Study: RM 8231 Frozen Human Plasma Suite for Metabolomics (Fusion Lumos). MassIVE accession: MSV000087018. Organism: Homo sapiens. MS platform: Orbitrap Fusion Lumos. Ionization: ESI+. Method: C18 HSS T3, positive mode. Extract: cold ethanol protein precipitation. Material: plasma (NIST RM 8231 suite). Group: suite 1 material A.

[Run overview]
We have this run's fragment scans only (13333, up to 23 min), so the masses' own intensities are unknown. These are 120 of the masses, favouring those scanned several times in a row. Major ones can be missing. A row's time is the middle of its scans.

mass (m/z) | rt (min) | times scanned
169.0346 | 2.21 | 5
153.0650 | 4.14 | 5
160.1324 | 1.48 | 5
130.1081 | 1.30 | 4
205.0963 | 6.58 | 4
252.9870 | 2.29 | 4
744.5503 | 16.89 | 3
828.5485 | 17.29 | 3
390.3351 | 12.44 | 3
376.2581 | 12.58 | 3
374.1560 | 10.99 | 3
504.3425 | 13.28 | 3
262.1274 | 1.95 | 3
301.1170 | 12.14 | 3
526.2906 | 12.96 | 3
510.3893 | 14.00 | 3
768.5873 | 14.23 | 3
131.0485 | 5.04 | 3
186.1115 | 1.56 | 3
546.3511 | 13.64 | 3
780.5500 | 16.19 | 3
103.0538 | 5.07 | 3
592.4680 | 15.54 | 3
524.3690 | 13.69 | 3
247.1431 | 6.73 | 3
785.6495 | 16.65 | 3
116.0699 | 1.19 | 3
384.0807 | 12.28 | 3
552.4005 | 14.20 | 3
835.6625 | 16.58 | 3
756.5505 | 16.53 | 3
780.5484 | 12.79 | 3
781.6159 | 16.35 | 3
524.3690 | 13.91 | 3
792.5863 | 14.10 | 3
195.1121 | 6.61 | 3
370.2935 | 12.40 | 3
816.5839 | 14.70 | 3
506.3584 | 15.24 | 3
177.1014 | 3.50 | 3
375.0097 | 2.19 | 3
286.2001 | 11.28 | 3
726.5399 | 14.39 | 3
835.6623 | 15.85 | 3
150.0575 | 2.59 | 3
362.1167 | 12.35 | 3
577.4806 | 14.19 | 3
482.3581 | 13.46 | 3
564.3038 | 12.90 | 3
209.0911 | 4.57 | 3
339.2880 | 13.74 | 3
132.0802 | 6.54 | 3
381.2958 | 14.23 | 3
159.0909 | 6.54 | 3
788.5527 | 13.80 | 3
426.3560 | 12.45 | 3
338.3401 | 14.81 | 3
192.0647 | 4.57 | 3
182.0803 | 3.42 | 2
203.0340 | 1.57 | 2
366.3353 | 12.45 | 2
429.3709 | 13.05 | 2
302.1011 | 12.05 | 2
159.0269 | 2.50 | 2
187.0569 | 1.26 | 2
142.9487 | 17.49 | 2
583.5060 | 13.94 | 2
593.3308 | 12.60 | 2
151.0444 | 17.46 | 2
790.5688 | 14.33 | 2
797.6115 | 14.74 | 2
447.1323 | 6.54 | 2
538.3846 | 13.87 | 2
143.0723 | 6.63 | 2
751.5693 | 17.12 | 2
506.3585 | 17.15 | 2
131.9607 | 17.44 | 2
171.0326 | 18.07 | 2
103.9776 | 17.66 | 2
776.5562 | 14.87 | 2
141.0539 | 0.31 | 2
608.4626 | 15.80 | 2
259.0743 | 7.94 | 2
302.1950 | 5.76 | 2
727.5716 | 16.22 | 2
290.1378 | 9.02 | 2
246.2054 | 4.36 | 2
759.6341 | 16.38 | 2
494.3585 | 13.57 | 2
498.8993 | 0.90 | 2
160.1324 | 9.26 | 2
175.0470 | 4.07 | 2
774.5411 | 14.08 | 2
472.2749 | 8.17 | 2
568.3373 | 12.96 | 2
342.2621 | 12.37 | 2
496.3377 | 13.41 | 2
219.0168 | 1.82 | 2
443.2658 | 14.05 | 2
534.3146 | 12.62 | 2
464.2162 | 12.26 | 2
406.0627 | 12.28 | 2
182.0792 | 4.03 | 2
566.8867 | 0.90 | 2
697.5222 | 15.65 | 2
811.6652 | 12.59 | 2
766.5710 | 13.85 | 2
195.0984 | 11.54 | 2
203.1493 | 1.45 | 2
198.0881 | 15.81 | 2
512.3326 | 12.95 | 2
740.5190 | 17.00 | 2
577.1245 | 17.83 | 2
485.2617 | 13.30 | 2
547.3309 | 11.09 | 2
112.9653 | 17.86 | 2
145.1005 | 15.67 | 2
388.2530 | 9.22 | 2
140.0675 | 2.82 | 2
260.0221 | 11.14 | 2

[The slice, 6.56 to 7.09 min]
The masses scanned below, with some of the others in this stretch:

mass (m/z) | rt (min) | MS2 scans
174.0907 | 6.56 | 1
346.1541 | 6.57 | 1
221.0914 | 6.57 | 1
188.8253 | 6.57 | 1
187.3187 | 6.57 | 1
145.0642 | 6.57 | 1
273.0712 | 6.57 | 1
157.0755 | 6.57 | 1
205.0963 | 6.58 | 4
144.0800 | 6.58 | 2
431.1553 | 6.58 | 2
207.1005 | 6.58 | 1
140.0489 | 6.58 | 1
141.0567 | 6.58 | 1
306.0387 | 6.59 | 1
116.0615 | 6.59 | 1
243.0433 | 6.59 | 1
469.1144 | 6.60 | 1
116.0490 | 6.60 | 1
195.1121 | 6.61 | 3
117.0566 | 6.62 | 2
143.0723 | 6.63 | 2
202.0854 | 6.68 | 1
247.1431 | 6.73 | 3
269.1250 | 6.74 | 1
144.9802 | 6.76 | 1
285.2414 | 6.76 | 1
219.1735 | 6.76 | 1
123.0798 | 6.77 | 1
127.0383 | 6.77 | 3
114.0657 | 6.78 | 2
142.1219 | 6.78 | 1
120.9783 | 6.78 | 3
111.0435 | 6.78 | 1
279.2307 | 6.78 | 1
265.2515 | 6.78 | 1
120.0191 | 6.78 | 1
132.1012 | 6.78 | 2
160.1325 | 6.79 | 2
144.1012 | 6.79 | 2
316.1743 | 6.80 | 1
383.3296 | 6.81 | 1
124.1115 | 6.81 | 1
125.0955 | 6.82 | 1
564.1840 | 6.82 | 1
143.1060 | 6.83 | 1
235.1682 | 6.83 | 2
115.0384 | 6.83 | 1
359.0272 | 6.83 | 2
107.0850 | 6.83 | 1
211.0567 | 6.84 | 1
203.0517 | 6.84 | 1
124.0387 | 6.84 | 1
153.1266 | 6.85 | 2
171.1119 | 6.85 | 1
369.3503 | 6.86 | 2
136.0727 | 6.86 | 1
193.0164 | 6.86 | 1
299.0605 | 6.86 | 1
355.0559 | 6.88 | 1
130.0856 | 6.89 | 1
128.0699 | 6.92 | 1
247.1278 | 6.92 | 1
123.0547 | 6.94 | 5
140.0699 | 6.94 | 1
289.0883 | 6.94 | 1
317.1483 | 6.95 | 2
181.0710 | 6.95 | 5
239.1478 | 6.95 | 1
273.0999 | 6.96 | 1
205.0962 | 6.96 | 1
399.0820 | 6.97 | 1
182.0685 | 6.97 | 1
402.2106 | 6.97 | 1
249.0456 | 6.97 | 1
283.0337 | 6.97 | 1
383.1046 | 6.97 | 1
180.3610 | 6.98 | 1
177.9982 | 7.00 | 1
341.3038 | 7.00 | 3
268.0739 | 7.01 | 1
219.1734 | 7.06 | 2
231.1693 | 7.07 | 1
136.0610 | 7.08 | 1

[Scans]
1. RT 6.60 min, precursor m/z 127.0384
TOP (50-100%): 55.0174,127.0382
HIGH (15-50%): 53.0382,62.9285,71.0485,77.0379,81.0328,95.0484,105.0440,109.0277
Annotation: Ion formula C6H7O3+; adduct and structure open.

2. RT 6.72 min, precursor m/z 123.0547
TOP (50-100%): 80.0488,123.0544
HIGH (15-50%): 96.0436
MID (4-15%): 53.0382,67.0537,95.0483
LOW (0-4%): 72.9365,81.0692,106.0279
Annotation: [M+H]+ of Nicotinamide (C6H6N2O); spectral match. n1cccc(C(N)=O)c1

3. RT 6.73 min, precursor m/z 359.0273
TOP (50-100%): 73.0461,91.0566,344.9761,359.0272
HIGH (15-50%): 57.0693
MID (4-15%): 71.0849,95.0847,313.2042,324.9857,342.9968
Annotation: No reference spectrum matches. No confident formula. By mass alone: 95.0847 C7H11+, 71.0849 C5H11+, 57.0693 C4H9+.

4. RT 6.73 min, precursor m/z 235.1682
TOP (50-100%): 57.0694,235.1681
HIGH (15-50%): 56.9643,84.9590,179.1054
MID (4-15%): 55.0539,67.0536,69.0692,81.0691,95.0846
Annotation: Tentatively 3,5-Ditert-butyl-4-hydroxybenzaldehyde, CC(C)(C)c1cc(C=O)cc(C(C)(C)C)c1O or a related isomer (C15H22O2, [M+H]+).
Possible structures for C15H22O2 [M+H]+ (probability):
- 3,5-Ditert-butyl-4-hydroxybenzaldehyde, CC(C)(C)c1cc(C=O)cc(C(C)(C)C)c1O: 0.36
- 3,5-Di-tert-butylsalicylaldehyde, CC(C)(C)c1cc(C=O)c(O)c(C(C)(C)C)c1: 0.12
- other: 0.52

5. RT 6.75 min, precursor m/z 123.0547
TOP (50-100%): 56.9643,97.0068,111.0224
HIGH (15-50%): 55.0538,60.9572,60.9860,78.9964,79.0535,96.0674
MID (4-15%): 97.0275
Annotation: Ion formula C6H7N2O+; adduct and structure open. A better scan would help confirm this. Some main peaks are unassigned, so the spectrum may be mixed.

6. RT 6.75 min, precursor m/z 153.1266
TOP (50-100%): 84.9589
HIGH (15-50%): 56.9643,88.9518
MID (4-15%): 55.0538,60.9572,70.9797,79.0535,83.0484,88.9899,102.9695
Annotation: Likely formula C10H16O ([M+H]+, ion C10H17O+). Some main peaks are unassigned, so the spectrum may be mixed.

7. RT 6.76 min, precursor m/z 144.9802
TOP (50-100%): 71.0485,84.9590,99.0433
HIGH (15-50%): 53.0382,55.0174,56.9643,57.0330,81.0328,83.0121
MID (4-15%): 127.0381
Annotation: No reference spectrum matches. No confident formula. Mass differences fit C2H4O2 to 84.9590. By mass alone: 83.0121 C4H3O2+.

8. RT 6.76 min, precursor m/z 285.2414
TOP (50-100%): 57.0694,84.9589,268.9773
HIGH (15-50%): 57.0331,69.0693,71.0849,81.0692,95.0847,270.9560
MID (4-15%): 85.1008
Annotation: Ion formula C17H33O3+; adduct and structure open.

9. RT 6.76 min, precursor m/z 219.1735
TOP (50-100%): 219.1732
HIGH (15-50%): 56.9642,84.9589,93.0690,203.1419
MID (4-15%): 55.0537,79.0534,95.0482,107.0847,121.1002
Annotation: Ion formula C15H23O+; adduct and structure open.
Possible structures for C15H24O2 [M+H-H2O]+ (probability):
- 3,5-Di-tert-butyl-4-hydroxybenzyl alcohol, CC(C)(C)c1cc(CO)cc(C(C)(C)C)c1O: 0.28
- other: 0.72

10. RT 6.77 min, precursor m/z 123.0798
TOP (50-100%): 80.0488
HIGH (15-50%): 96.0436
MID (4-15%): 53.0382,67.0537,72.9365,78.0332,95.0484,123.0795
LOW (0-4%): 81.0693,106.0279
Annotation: Ion formula C8H11O+; adduct and structure open. Another ion of the same compound would help confirm this. Some main peaks are unassigned, so the spectrum may be mixed.

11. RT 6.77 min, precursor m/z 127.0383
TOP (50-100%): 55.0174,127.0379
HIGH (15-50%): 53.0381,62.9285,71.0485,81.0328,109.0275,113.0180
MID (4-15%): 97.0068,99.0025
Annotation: Ion formula C6H7O3+; adduct and structure open.

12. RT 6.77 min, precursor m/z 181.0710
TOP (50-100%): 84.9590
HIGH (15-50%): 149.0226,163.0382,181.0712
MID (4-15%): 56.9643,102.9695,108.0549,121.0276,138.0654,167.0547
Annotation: Ion formula C7H9N4O2+; adduct and structure open. A better scan would help confirm this. Some main peaks are unassigned, so the spectrum may be mixed.

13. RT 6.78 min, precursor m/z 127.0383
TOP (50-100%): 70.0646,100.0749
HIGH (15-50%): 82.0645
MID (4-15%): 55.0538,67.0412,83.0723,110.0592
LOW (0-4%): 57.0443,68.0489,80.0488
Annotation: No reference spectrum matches. No confident formula. By mass alone: 55.0538 C4H7+.

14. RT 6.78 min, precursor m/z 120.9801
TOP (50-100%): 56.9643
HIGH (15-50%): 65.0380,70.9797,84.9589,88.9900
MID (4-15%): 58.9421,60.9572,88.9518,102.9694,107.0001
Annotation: Likely calcium adduct ion: CaCH5O4+.

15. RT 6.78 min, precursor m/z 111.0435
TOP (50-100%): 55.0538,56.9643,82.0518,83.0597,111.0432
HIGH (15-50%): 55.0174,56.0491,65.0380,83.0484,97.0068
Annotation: Likely formula C6H6O2 ([M+H]+, ion C6H7O2+).

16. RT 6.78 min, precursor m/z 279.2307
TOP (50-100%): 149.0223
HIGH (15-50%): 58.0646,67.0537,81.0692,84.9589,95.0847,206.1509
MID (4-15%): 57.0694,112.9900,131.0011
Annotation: Tentative composition C18H31O2+. Some main peaks are unassigned, so the spectrum may be mixed.

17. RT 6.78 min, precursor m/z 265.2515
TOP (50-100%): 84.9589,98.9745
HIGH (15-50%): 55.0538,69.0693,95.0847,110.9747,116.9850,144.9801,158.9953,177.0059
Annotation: Ion formula C18H33O+; adduct and structure open. Some main peaks are unassigned, so the spectrum may be mixed.

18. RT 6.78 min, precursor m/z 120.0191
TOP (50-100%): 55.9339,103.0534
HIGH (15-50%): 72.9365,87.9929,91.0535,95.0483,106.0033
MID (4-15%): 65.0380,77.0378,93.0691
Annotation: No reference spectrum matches. No confident formula. Mass differences fit CH4O to 87.9929. By mass alone: 65.0380 C5H5+.

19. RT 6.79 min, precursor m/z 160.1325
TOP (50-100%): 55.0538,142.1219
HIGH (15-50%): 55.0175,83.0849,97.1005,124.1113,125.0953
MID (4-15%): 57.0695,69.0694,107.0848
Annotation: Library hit: Pregabalin; C8H17NO2; [M+H]+; CC(C)CC(CN)CC(=O)O.

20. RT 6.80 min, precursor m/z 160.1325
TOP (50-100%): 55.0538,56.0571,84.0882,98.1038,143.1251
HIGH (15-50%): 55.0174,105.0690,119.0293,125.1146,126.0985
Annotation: Ion formula C8H18NO2+; adduct and structure open. Some main peaks are unassigned, so the spectrum may be mixed.

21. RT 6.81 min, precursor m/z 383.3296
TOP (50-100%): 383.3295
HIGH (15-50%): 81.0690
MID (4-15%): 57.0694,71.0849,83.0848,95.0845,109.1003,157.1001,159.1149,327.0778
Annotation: Tentatively 3,5-cholestadien-7-one, CC(C)CCCC(C)C1CCC2C3C(=O)C=C4C=CCCC4(C)C3CCC12C or a related isomer (C27H42O, [M+H]+). Class: Steroids and steroid derivatives.
Possible structures for C27H42O [M+H]+ (probability):
- 3,5-cholestadien-7-one, CC(C)CCCC(C)C1CCC2C3C(=O)C=C4C=CCCC4(C)C3CCC12C: 0.41
- CC(C)CCCC(C)C1CCC2C3=CC=C4CC(=O)CCC4(C)C3CCC21C: 0.20
- CC(C)CCCC(C)C1CCC2C3=CC(=O)C4CC=CCC4(C)C3CCC21C: 0.06
- other: 0.33

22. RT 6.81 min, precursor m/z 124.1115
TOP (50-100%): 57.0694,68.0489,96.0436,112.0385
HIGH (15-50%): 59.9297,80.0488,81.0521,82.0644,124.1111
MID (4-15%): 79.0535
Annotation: Tentative composition C8H14N+. Possibly formed in the source.

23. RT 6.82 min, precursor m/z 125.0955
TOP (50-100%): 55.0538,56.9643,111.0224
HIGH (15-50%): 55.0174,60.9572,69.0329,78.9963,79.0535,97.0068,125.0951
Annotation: Tentative composition C8H13O+. Possibly formed in the source.

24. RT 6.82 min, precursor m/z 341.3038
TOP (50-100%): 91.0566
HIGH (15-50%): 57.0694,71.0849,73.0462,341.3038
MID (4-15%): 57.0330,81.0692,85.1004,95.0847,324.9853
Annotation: Ion formula C21H41O3+; adduct and structure open. Some main peaks are unassigned, so the spectrum may be mixed.

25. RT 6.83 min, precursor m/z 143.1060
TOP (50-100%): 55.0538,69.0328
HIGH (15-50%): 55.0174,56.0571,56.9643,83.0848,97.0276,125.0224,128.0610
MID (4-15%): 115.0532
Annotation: Comes out with scan 19, and the two masses fit one molecule, C8H17NO2, as [M+H]+ there and [M+H-NH3]+ here. The ion is then C8H15O2+.

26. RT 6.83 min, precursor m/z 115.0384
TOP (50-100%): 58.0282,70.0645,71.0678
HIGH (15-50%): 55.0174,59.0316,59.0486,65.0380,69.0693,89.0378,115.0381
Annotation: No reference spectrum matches. No confident formula. Mass differences fit C2H4O2 to 55.0174. By mass alone: 65.0380 C5H5+, 59.0486 C3H7O+, 58.0282 C2H4NO+, 55.0174 C3H3O+.

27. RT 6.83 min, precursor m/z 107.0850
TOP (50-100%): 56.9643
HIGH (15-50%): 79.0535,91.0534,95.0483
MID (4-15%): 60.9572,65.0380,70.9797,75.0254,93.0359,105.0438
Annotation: Ion formula C8H11+; adduct and structure open. Another ion of the same compound would help confirm this. Some main peaks are unassigned, so the spectrum may be mixed.

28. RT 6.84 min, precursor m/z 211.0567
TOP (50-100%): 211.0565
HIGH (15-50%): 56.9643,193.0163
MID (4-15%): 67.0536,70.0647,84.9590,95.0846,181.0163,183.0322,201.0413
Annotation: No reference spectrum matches. No confident formula. By mass alone: 67.0536 C5H7+.

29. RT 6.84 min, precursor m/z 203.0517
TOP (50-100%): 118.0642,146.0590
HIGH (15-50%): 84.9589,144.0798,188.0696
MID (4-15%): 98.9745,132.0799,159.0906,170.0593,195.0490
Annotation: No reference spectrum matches. No confident formula.

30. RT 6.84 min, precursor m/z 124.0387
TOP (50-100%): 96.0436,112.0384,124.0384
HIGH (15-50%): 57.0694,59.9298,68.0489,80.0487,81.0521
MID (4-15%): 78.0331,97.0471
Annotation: Likely formula C6H5NO2 ([M+H]+, ion C6H6NO2+).

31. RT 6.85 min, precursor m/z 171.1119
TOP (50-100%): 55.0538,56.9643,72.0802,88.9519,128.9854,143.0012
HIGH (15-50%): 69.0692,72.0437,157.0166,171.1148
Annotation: Likely formula C8H14N2O2 ([M+H]+, ion C8H15N2O2+).
Possible structures for C8H14N2O2 [M+H]+ (probability):
- 2-methyl-5-propan-2-yl-2,5-dihydropyrazine-3,6-diol, CC1N=C(O)C(C(C)C)N=C1O: 0.19
- other: 0.81

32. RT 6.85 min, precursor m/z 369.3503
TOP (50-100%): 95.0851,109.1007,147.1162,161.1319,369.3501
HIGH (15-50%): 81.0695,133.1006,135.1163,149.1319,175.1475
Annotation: Ion formula C27H45+; adduct and structure open.
Possible structures (probability):
- Cholestan-3-One, CC(C)CCCC(C)C1CCC2C3CCC4CC(=O)CCC4(C)C3CCC12C as [M+H-H2O]+: 0.18
- 5-beta-cholestan-3-beta,6-beta-diol, CC(C)CCCC(C)C1CCC2C3CC(O)C4CC(O)CCC4(C)C3CCC12C as [M+H-2H2O]+: 0.07
- 5beta-cholestane-3alpha,7alpha-diol, CC(C)CCCC(C)C1CCC2C3C(O)CC4CC(O)CCC4(C)C3CCC12C as [M+H-2H2O]+: 0.06
- 5alpha-Hydroxycholesterol, CC(C)CCCC(C)C1CCC2C3CCC4(O)CC(O)CCC4(C)C3CCC12C as [M+H-2H2O]+: 0.06
- CC(C)CCCC(C)C1CCC2C3CCC4CC(O)CC(O)C4(C)C3CCC12C as [M+H-2H2O]+: 0.05
- other: 0.58

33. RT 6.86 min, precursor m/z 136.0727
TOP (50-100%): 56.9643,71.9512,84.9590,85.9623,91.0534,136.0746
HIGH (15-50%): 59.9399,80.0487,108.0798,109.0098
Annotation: Ion formula C6H11NNaO+; adduct and structure open. Another ion of the same compound would help confirm this. Some main peaks are unassigned, so the spectrum may be mixed.

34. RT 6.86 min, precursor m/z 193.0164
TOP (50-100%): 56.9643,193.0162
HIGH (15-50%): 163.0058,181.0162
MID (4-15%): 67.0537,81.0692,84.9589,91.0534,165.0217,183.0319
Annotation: Likely calcium adduct ion: CaC8H9O3+.

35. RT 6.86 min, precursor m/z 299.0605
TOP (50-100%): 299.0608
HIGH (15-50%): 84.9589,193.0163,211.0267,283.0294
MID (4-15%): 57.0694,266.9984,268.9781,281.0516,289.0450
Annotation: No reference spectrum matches. No confident formula. By mass alone: 57.0694 C4H9+.

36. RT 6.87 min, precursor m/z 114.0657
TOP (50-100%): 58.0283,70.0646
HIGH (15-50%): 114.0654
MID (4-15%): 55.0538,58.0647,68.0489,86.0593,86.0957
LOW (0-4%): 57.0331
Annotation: Likely formula C4H7N3O ([M+H]+, ion C4H8N3O+).

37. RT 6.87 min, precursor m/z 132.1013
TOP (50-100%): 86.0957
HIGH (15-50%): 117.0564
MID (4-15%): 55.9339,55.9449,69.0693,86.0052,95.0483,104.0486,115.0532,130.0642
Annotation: Ion formula C6H14NO2+; adduct and structure open. Possibly formed in the source.

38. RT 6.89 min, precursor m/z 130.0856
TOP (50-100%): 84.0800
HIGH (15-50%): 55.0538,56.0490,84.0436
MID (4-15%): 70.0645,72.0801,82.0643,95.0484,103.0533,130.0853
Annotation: Ion formula C6H12NO2+; adduct and structure open.

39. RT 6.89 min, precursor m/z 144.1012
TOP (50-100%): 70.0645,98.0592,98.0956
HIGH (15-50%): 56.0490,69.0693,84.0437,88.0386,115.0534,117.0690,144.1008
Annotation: Ion formula C7H14NO2+; adduct and structure open.

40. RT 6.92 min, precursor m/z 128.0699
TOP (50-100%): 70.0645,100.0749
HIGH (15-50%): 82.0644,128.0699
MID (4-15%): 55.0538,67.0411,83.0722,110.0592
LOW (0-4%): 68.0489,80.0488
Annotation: Ion formula C6H10NO2+; adduct and structure open.

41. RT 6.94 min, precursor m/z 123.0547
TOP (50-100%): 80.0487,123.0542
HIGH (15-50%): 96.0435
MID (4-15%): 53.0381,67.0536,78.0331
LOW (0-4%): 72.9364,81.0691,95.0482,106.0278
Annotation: Putatively Nicotinamide (C6H6N2O, [M+H]+): c1ccncc1C(N)=O

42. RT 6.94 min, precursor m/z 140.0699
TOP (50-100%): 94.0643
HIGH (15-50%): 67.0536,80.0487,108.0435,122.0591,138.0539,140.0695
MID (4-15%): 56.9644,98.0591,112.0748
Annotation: Ion formula C7H10NO2+; adduct and structure open.
Possible structures (probability):
- deferiprone, Cc1c(O)c(=O)ccn1C as [M+H]+: 0.07
- 5-(hydroxymethyl)-1-methylpyrrole-2-carbaldehyde, Cn1c(C=O)ccc1CO as [M+H]+: 0.06
- 1,4-dimethylpyridin-1-ium-2,3-diol, Cc1cc[n+](C)c(O)c1O as [M+H]+: 0.03
- other: 0.84

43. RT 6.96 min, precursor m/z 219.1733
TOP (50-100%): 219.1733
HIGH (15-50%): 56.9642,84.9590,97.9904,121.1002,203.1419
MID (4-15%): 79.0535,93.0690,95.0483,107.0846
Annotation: Ion formula C15H23O+; adduct and structure open.
Possible structures for C15H24O2 [M+H-H2O]+ (probability):
- 3,5-Di-tert-butyl-4-hydroxybenzyl alcohol, CC(C)(C)c1cc(CO)cc(C(C)(C)C)c1O: 0.28
- other: 0.72

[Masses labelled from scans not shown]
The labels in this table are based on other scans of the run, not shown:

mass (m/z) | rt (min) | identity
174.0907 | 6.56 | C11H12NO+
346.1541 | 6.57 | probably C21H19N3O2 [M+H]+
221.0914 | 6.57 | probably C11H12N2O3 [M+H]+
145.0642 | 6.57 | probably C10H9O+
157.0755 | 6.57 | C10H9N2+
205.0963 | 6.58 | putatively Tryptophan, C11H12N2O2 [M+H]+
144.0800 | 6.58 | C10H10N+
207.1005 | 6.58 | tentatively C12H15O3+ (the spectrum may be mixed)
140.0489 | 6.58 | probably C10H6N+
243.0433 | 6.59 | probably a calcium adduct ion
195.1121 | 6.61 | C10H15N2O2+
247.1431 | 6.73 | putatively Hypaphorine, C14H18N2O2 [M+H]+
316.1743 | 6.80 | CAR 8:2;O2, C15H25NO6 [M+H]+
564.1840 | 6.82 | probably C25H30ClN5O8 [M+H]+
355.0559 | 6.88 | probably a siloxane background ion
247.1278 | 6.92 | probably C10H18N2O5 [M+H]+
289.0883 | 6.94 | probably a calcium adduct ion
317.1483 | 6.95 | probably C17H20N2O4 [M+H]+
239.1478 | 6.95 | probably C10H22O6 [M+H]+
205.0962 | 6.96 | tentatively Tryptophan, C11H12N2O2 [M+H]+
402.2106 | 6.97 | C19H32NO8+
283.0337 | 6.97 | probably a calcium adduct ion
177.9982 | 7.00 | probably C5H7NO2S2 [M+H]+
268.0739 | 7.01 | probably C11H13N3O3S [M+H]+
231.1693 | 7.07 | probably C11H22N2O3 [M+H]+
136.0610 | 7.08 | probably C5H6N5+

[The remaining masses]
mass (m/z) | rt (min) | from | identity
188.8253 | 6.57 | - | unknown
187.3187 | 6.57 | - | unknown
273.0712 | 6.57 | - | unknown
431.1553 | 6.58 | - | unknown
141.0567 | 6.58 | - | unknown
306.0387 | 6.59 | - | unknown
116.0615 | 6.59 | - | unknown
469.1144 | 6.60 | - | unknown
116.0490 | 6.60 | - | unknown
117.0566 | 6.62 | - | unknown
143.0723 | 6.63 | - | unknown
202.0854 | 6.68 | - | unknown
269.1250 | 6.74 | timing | probably [M+Na]+ of the molecule that gives 247.1431 (putatively Hypaphorine)
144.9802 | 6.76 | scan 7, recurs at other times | unknown (perhaps background, or a peak's tail)
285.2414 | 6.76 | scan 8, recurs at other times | C17H33O3+ (perhaps background, or a peak's tail)
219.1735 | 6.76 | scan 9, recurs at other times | C15H23O+ (perhaps background, or a peak's tail)
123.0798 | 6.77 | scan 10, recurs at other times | probably C8H11O+ (the spectrum may be mixed) (perhaps background, or a peak's tail)
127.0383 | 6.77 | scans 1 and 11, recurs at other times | C6H7O3+ (perhaps background, or a peak's tail)
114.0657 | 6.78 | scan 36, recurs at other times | probably C4H7N3O [M+H]+ (perhaps background, or a peak's tail)
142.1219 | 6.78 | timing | probably [M+H-H2O]+ of the molecule that gives 160.1325 (putatively Pregabalin)
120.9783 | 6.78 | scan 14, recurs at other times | probably a calcium adduct ion (perhaps background, or a peak's tail)
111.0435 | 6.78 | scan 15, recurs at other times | probably C6H6O2 [M+H]+ (perhaps background, or a peak's tail)
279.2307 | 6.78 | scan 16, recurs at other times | tentatively C18H31O2+ (the spectrum may be mixed) (perhaps background, or a peak's tail)
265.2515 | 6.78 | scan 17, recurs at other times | probably C18H33O+ (the spectrum may be mixed) (perhaps background, or a peak's tail)
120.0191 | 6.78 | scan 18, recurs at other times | unknown (perhaps background, or a peak's tail)
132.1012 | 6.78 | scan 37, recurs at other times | C6H14NO2+ (perhaps background, or a peak's tail)
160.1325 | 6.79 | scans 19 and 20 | putatively Pregabalin, C8H17NO2 [M+H]+
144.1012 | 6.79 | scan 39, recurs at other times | C7H14NO2+ (perhaps background, or a peak's tail)
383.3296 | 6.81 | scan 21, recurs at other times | tentatively 3,5-cholestadien-7-one or an isomer, C27H42O [M+H]+ (perhaps background, or a peak's tail)
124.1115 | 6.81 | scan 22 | tentatively C8H14N+
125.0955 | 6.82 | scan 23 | tentatively C8H13O+
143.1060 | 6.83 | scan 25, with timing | probably [M+H-NH3]+ of the molecule that gives 160.1325 (putatively Pregabalin)
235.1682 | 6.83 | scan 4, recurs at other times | tentatively 3,5-Ditert-butyl-4-hydroxybenzaldehyde or an isomer, C15H22O2 [M+H]+, usually a lab contaminant (perhaps background, or a peak's tail)
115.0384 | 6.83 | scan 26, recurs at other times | unknown (perhaps background, or a peak's tail)
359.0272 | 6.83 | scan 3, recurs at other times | unknown (perhaps background, or a peak's tail)
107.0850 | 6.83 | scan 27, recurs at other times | probably C8H11+ (the spectrum may be mixed) (perhaps background, or a peak's tail)
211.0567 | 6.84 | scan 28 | unknown
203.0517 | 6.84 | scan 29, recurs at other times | unknown (perhaps background, or a peak's tail)
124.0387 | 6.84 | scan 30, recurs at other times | probably C6H5NO2 [M+H]+ (perhaps background, or a peak's tail)
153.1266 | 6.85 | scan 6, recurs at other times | probably C10H16O [M+H]+ (the spectrum may be mixed) (perhaps background, or a peak's tail)
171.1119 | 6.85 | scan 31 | probably C8H14N2O2 [M+H]+
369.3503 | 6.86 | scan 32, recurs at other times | C27H45+ (perhaps background, or a peak's tail)
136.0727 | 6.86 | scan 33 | probably C6H11NNaO+ (the spectrum may be mixed)
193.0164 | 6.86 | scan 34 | probably a calcium adduct ion
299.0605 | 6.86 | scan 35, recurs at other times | unknown (perhaps background, or a peak's tail)
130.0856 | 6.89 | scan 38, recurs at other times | C6H12NO2+ (perhaps background, or a peak's tail)
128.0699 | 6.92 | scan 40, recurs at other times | C6H10NO2+ (perhaps background, or a peak's tail)
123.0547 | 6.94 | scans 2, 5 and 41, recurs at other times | putatively Nicotinamide, C6H6N2O [M+H]+ (perhaps background, or a peak's tail)
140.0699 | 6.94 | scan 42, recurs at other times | C7H10NO2+ (perhaps background, or a peak's tail)
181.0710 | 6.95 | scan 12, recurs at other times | probably C7H9N4O2+ (the spectrum may be mixed) (perhaps background, or a peak's tail)
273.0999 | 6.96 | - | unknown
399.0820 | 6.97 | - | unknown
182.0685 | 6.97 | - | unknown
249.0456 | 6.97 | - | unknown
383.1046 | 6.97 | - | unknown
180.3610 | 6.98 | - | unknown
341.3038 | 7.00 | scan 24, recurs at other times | probably C21H41O3+ (the spectrum may be mixed) (perhaps background, or a peak's tail)
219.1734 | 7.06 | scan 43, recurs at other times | C15H23O+ (perhaps background, or a peak's tail)

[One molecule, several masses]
- At 6.73 min, 2 masses probably come from one molecule, putatively Hypaphorine (C14H18N2O2): 247.1431 [M+H]+ and 269.1250 [M+Na]+.
- At 6.79 min, 3 masses probably come from one molecule, putatively Pregabalin (C8H17NO2): 160.1325 [M+H]+, 142.1219 [M+H-H2O]+ and 143.1060 [M+H-NH3]+.